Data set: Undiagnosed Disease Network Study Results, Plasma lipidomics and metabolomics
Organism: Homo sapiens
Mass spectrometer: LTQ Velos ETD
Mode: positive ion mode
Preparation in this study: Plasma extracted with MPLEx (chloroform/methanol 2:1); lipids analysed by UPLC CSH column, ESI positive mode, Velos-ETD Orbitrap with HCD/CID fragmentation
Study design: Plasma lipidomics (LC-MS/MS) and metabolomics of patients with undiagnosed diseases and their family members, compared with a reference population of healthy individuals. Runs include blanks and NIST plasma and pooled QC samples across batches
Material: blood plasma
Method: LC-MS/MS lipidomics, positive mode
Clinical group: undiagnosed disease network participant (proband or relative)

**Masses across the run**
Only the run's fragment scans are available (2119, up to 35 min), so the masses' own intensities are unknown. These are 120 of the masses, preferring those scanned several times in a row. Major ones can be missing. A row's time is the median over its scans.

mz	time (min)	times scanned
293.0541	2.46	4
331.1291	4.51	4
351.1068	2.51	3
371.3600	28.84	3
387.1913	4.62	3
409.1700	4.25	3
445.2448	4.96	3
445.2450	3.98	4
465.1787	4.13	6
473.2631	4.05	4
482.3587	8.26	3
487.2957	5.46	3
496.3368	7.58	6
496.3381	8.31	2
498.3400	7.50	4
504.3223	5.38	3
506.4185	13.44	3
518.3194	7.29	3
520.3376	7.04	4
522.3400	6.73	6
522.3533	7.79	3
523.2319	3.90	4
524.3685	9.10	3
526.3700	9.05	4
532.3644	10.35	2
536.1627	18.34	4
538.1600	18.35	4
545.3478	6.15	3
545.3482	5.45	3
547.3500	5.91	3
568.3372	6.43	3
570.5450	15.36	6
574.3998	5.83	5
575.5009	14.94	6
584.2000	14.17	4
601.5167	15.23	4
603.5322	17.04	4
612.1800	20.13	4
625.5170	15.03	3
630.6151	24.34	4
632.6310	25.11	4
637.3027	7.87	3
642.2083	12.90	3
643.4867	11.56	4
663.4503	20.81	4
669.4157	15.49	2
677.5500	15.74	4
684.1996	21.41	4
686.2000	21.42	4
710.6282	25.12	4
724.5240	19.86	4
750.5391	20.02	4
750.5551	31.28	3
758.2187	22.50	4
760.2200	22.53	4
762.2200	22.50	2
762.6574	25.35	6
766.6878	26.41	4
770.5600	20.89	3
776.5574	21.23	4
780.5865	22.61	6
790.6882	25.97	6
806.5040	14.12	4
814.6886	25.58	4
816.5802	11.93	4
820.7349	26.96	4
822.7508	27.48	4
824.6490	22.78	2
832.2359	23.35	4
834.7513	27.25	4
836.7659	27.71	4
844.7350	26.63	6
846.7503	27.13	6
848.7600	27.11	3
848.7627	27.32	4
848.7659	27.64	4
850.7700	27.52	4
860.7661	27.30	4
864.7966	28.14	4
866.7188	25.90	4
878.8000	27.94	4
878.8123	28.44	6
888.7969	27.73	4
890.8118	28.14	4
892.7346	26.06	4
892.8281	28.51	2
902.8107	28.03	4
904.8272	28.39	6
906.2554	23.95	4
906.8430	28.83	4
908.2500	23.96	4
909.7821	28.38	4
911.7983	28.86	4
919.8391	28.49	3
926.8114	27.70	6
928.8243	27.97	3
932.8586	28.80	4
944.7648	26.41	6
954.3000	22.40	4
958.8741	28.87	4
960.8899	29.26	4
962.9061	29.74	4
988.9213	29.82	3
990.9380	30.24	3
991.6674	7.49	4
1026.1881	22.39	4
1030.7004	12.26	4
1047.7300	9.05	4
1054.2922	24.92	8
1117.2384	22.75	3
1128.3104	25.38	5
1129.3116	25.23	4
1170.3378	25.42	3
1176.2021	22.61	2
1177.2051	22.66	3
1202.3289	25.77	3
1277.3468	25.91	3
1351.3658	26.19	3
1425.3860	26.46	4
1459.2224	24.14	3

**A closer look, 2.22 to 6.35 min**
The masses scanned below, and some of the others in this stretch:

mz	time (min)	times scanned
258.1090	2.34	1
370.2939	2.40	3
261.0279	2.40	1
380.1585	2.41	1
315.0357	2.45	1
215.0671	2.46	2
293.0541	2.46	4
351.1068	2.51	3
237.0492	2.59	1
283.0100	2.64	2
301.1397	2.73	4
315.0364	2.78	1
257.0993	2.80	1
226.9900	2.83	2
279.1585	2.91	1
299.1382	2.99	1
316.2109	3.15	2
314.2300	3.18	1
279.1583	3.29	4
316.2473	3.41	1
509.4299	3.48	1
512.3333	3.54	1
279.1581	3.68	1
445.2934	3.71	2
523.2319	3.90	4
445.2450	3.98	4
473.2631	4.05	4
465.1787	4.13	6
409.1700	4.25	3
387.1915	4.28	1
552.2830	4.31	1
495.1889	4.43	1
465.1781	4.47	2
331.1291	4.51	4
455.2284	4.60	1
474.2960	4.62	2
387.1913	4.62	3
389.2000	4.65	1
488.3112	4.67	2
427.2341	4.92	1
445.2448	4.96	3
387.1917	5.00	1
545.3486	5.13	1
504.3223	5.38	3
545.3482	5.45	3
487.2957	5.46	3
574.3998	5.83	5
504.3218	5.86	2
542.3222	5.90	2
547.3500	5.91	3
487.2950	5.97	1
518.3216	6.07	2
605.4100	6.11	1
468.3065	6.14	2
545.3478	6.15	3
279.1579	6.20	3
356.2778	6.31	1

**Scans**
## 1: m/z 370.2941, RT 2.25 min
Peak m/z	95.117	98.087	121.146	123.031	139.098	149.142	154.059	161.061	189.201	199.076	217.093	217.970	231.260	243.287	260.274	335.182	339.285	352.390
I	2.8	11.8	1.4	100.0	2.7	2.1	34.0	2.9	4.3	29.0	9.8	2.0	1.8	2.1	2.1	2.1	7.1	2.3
Ion formula probably C21H40NO4+. A better scan would help confirm this. Estimated probability 0.78.
Peak assignments: 123.031 C6H5NO2+•

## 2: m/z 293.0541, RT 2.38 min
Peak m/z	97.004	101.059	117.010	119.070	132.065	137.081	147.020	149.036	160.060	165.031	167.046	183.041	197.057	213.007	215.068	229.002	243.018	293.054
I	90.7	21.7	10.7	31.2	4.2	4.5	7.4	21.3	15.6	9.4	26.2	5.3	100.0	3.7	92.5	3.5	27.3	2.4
Reads as inorganic or metal-containing ion. A better scan would help confirm this. Estimated probability 0.78.

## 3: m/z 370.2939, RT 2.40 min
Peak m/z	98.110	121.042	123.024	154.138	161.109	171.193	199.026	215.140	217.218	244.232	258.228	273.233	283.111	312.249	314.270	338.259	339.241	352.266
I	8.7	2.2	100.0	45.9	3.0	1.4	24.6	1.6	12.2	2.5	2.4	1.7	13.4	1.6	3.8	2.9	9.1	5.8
Ion formula probably C21H40NO4+. A better scan would help confirm this.

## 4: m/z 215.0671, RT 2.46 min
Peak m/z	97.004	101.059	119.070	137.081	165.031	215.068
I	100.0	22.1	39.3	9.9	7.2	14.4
Ion formula probably C6H16O6P+. Estimated probability 0.68. Class: Organic phosphonic acids and derivatives.
Peak assignments: 97.004 CH6O3P+ | 101.059 C5H9O2+ | 119.070 C5H11O3+ | 165.031 C5H10O4P+ | 215.068 C6H16O6P+ (precursor)

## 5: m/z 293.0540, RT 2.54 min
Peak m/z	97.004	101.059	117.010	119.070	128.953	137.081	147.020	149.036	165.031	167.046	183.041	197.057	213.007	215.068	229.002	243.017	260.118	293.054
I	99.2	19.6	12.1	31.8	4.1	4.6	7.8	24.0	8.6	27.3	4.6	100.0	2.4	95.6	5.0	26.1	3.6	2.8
Reads as inorganic or metal-containing ion. A better scan would help confirm this. Estimated probability 0.78.

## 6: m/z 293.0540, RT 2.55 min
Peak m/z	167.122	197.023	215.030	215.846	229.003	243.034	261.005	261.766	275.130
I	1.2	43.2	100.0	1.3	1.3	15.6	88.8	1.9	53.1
Reads as inorganic or metal-containing ion. A better scan would help confirm this. Estimated probability 0.78.

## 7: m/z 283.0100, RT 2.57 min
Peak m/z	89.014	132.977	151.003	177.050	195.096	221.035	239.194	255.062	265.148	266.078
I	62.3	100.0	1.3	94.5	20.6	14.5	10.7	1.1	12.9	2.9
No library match. Formula candidates: C5H13N2NaO6PS+, score 0.13.

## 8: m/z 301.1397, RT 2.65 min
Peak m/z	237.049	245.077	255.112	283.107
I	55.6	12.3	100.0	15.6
Composition C16H22NaO4+; not identified further. Another ion of the same compound would help confirm this.

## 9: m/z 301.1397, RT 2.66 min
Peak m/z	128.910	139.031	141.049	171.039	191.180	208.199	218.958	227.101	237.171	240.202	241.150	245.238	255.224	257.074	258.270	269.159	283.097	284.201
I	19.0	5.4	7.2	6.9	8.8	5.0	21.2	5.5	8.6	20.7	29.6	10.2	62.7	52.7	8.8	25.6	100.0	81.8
Ion formula probably C16H22NaO4+. Some main peaks are unassigned, so the spectrum may be mixed.

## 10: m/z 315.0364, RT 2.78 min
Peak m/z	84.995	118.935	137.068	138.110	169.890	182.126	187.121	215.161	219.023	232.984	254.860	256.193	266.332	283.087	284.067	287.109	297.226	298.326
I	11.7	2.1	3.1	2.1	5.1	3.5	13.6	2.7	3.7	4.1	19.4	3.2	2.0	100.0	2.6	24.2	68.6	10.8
Reads as inorganic or metal-containing ion. A better scan would help confirm this. Estimated probability 0.78.

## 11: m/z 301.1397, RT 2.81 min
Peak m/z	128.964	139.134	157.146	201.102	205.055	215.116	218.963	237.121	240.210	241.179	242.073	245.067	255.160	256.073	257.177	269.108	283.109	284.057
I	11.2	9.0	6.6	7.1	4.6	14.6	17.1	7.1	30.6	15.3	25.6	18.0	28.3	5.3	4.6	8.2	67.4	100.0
Ion formula probably C16H22NaO4+. A better scan would help confirm this. Some main peaks are unassigned, so the spectrum may be mixed.

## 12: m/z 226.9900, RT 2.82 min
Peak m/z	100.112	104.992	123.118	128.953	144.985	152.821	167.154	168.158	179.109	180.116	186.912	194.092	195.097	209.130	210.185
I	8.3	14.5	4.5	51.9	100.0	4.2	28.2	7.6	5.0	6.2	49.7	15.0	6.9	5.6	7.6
Reads as inorganic or metal-containing ion. A better scan would help confirm this. Estimated probability 0.74.

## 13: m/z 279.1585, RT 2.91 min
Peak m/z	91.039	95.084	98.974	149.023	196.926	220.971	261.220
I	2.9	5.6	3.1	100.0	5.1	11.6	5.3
C16H23O4+; most likely C16H22O4 as [M+H]+. No structure assigned. Estimated probability 0.95. Class: Benzene and substituted derivatives.
Peak assignments: 149.023 C8H5O3+

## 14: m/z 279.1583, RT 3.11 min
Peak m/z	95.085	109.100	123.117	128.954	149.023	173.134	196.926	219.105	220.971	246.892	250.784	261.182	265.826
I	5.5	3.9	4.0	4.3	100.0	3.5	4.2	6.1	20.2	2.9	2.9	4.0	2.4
C16H23O4+; most likely C16H22O4 as [M+H]+. No structure assigned. Estimated probability 0.93.
Peak assignments: 95.085 C7H11+ | 149.023 C8H5O3+

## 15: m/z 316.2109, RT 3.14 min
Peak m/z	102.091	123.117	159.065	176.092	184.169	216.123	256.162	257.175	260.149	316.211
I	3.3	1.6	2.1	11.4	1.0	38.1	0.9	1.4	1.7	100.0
[M+H]+ of C16H29NO5; best candidate, uncertain: COC(=O)CCC(=O)OCCN1C(C)(C)CC(O)CC1(C)C. Estimated probability 0.64.
Peak assignments: 102.091 C5H12NO+ | 123.117 C9H15+ | 159.065 C7H11O4+ | 176.092 C7H14NO4+ | 216.123 C10H18NO4+ | 260.149 C12H22NO5+ | 316.211 C16H30NO5+ (precursor)
Structure candidates for C16H29NO5 [M+H]+, most likely first: COC(=O)CCC(=O)OCCN1C(C)(C)CC(O)CC1(C)C, p=0.64 | C=C(CC(=O)OC)OOCCN1C(C)(C)CC(O)CC1(C)C, p=0.06 | COC(=O)CCC(=O)OCCN1C(C)(C)CCC(O)C1(C)C, p=0.03 | not listed, p=0.27

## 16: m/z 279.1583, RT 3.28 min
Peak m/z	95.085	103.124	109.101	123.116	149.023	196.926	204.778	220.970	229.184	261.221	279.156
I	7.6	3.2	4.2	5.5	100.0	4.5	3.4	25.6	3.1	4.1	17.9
C16H23O4+; most likely C16H22O4 as [M+H]+. No structure assigned. Estimated probability 0.94. Class: Benzene and substituted derivatives.
Peak assignments: 95.085 C7H11+ | 109.101 C8H13+ | 123.116 C9H15+ | 149.023 C8H5O3+ | 279.156 C16H23O4+ (precursor)

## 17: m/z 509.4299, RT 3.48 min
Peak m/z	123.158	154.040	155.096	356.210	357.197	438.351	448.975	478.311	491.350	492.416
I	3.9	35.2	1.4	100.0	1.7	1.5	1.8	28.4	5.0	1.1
Ion formula probably C30H57N2O4+. A better scan would help confirm this.

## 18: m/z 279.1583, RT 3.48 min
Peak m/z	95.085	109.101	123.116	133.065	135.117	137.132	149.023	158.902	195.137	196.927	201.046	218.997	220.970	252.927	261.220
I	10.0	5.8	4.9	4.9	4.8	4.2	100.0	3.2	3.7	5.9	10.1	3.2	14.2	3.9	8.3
C16H23O4+; most likely C16H22O4 as [M+H]+. No structure assigned. Estimated probability 0.91. Class: Benzene and substituted derivatives.
Peak assignments: 95.085 C7H11+ | 109.101 C8H13+ | 123.116 C9H15+ | 133.065 C9H9O+ | 135.117 C10H15+ | 137.132 C10H17+ | 149.023 C8H5O3+

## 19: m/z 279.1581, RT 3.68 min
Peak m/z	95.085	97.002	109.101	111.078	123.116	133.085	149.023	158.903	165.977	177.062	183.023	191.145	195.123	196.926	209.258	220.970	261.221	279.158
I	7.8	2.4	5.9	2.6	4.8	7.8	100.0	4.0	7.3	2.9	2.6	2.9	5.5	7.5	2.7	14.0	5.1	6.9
C16H23O4+; most likely C16H22O4 as [M+H]+. No structure assigned. Estimated probability 0.92. Class: Benzene and substituted derivatives.
Peak assignments: 95.085 C7H11+ | 109.101 C8H13+ | 123.116 C9H15+ | 149.023 C8H5O3+ | 279.158 C16H23O4+ (precursor)

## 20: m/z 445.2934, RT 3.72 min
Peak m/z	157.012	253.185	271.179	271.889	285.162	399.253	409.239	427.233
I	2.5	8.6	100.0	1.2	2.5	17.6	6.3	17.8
Composition C27H41O5+; not identified further. A better scan would help confirm this. Some main peaks are unassigned, so the spectrum may be mixed.

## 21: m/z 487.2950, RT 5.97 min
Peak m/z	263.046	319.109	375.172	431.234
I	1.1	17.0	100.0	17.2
[M+H]+ of C29H43O4P; best candidate, uncertain: CC(C)(C)c1cc2c(c(C(C)(C)C)c1)OP(=O)(O)Oc1c(cc(C(C)(C)C)cc1C(C)(C)C)C2. Estimated probability 0.54. Class: Organic phosphoric acids and derivatives.
Peak assignments: 319.109 C17H20O4P+ | 375.172 C21H28O4P+ | 431.234 C25H36O4P+
Structure candidates for C29H43O4P [M+H]+, most likely first: CC(C)(C)c1cc2c(c(C(C)(C)C)c1)OP(=O)(O)Oc1c(cc(C(C)(C)C)cc1C(C)(C)C)C2, p=0.54 | CC(C)(C)c1ccc2c(C(C)(C)C)c1Cc1c(C(C)(C)C)ccc(c1C(C)(C)C)OP(=O)(O)O2, p=0.04 | COP1(=O)Oc2c(cc(C(C)(C)C)cc2C(C)(C)C)-c2cc(C(C)(C)C)cc(C(C)(C)C)c2O1, p=0.04 | CC(C)(C)c1cc2c(c(C(C)(C)C)c1)Cc1c(cc(C(C)(C)C)cc1C(C)(C)C)OP(=O)(O)O2, p=0.04 | not listed, p=0.34

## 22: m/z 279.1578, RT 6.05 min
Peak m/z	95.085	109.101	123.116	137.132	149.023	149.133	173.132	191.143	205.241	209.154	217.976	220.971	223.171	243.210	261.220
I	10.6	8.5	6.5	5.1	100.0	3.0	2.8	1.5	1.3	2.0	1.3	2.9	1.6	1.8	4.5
Tentatively Dibutyl phthalate, CCCCOC(=O)c1ccccc1C(=O)OCCCC or a related isomer (C16H22O4, [M+H]+). Estimated probability 0.51. Class: Benzene and substituted derivatives.
Peak assignments: 95.085 C7H11+ | 109.101 C8H13+ | 123.116 C9H15+ | 137.132 C10H17+ | 149.023 C8H5O3+

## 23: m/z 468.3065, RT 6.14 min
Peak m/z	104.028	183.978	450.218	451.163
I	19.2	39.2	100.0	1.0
Composition C22H47NO7P+; not identified further. A better scan would help confirm this. Some main peaks are unassigned, so the spectrum may be mixed.

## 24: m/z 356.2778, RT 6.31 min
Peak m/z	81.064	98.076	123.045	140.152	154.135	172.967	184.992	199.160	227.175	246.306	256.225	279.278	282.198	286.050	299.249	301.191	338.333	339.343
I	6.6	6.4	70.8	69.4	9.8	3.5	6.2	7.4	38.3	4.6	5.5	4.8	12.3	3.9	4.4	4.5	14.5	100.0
Ion formula probably C20H38NO4+. Some main peaks are unassigned, so the spectrum may be mixed.

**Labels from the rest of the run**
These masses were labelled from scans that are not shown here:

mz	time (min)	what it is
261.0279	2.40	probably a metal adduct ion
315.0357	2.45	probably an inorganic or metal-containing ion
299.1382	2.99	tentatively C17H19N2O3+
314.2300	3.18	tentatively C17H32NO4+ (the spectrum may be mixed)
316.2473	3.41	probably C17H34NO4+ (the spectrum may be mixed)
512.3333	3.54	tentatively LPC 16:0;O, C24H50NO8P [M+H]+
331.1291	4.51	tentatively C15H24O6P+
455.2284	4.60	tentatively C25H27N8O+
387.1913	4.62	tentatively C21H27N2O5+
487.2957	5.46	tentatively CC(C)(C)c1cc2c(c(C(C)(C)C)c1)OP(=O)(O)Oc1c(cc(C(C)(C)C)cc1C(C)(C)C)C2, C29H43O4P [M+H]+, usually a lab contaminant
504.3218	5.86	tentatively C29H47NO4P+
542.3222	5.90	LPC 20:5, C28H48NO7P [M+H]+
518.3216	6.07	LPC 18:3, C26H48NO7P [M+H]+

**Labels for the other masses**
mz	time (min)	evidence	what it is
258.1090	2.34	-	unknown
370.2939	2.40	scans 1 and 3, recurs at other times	tentatively C21H40NO4+ (perhaps background, or a peak's tail)
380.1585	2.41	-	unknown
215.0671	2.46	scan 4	tentatively C6H16O6P+
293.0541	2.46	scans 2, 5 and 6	probably an inorganic or metal-containing ion
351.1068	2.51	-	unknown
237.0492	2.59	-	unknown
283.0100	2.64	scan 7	unknown
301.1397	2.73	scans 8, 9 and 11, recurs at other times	probably C16H22NaO4+ (perhaps background, or a peak's tail)
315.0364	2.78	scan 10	probably an inorganic or metal-containing ion
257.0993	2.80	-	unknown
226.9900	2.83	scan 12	probably an inorganic or metal-containing ion
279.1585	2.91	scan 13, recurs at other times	probably C16H22O4 [M+H]+ (perhaps background, or a peak's tail)
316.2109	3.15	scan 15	tentatively COC(=O)CCC(=O)OCCN1C(C)(C)CC(O)CC1(C)C, C16H29NO5 [M+H]+, usually a lab contaminant
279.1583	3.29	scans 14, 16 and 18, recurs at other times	probably C16H22O4 [M+H]+ (perhaps background, or a peak's tail)
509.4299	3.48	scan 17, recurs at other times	tentatively C30H57N2O4+ (perhaps background, or a peak's tail)
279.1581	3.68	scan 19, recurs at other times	probably C16H22O4 [M+H]+ (perhaps background, or a peak's tail)
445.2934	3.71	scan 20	probably C27H41O5+ (the spectrum may be mixed)
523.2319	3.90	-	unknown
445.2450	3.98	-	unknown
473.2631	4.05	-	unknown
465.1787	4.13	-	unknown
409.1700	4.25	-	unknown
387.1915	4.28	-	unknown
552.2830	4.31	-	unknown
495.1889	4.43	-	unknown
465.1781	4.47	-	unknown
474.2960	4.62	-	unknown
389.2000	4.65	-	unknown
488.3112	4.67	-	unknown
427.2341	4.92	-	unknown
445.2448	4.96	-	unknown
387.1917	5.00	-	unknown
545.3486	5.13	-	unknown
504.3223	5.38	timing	probably [M+NH4]+ of the molecule that gives 487.2957 (C29H43O4P), usually a lab contaminant
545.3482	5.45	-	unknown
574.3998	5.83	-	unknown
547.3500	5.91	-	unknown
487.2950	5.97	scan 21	tentatively CC(C)(C)c1cc2c(c(C(C)(C)C)c1)OP(=O)(O)Oc1c(cc(C(C)(C)C)cc1C(C)(C)C)C2, C29H43O4P [M+H]+, usually a lab contaminant
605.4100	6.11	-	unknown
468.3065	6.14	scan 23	probably C22H47NO7P+ (the spectrum may be mixed)
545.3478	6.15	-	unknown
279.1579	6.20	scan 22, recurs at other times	tentatively Dibutyl phthalate or an isomer, C16H22O4 [M+H]+, usually a lab contaminant (perhaps background, or a peak's tail)
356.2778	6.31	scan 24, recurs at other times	tentatively C20H38NO4+ (the spectrum may be mixed) (perhaps background, or a peak's tail)

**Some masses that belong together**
- At 5.46 min, 2 masses probably come from one molecule, tentatively CC(C)(C)c1cc2c(c(C(C)(C)C)c1)OP(=O)(O)Oc1c(cc(C(C)(C)C)cc1C(C)(C)C)C2 (C29H43O4P), usually a lab contaminant: 487.2957 [M+H]+ and 504.3223 [M+NH4]+.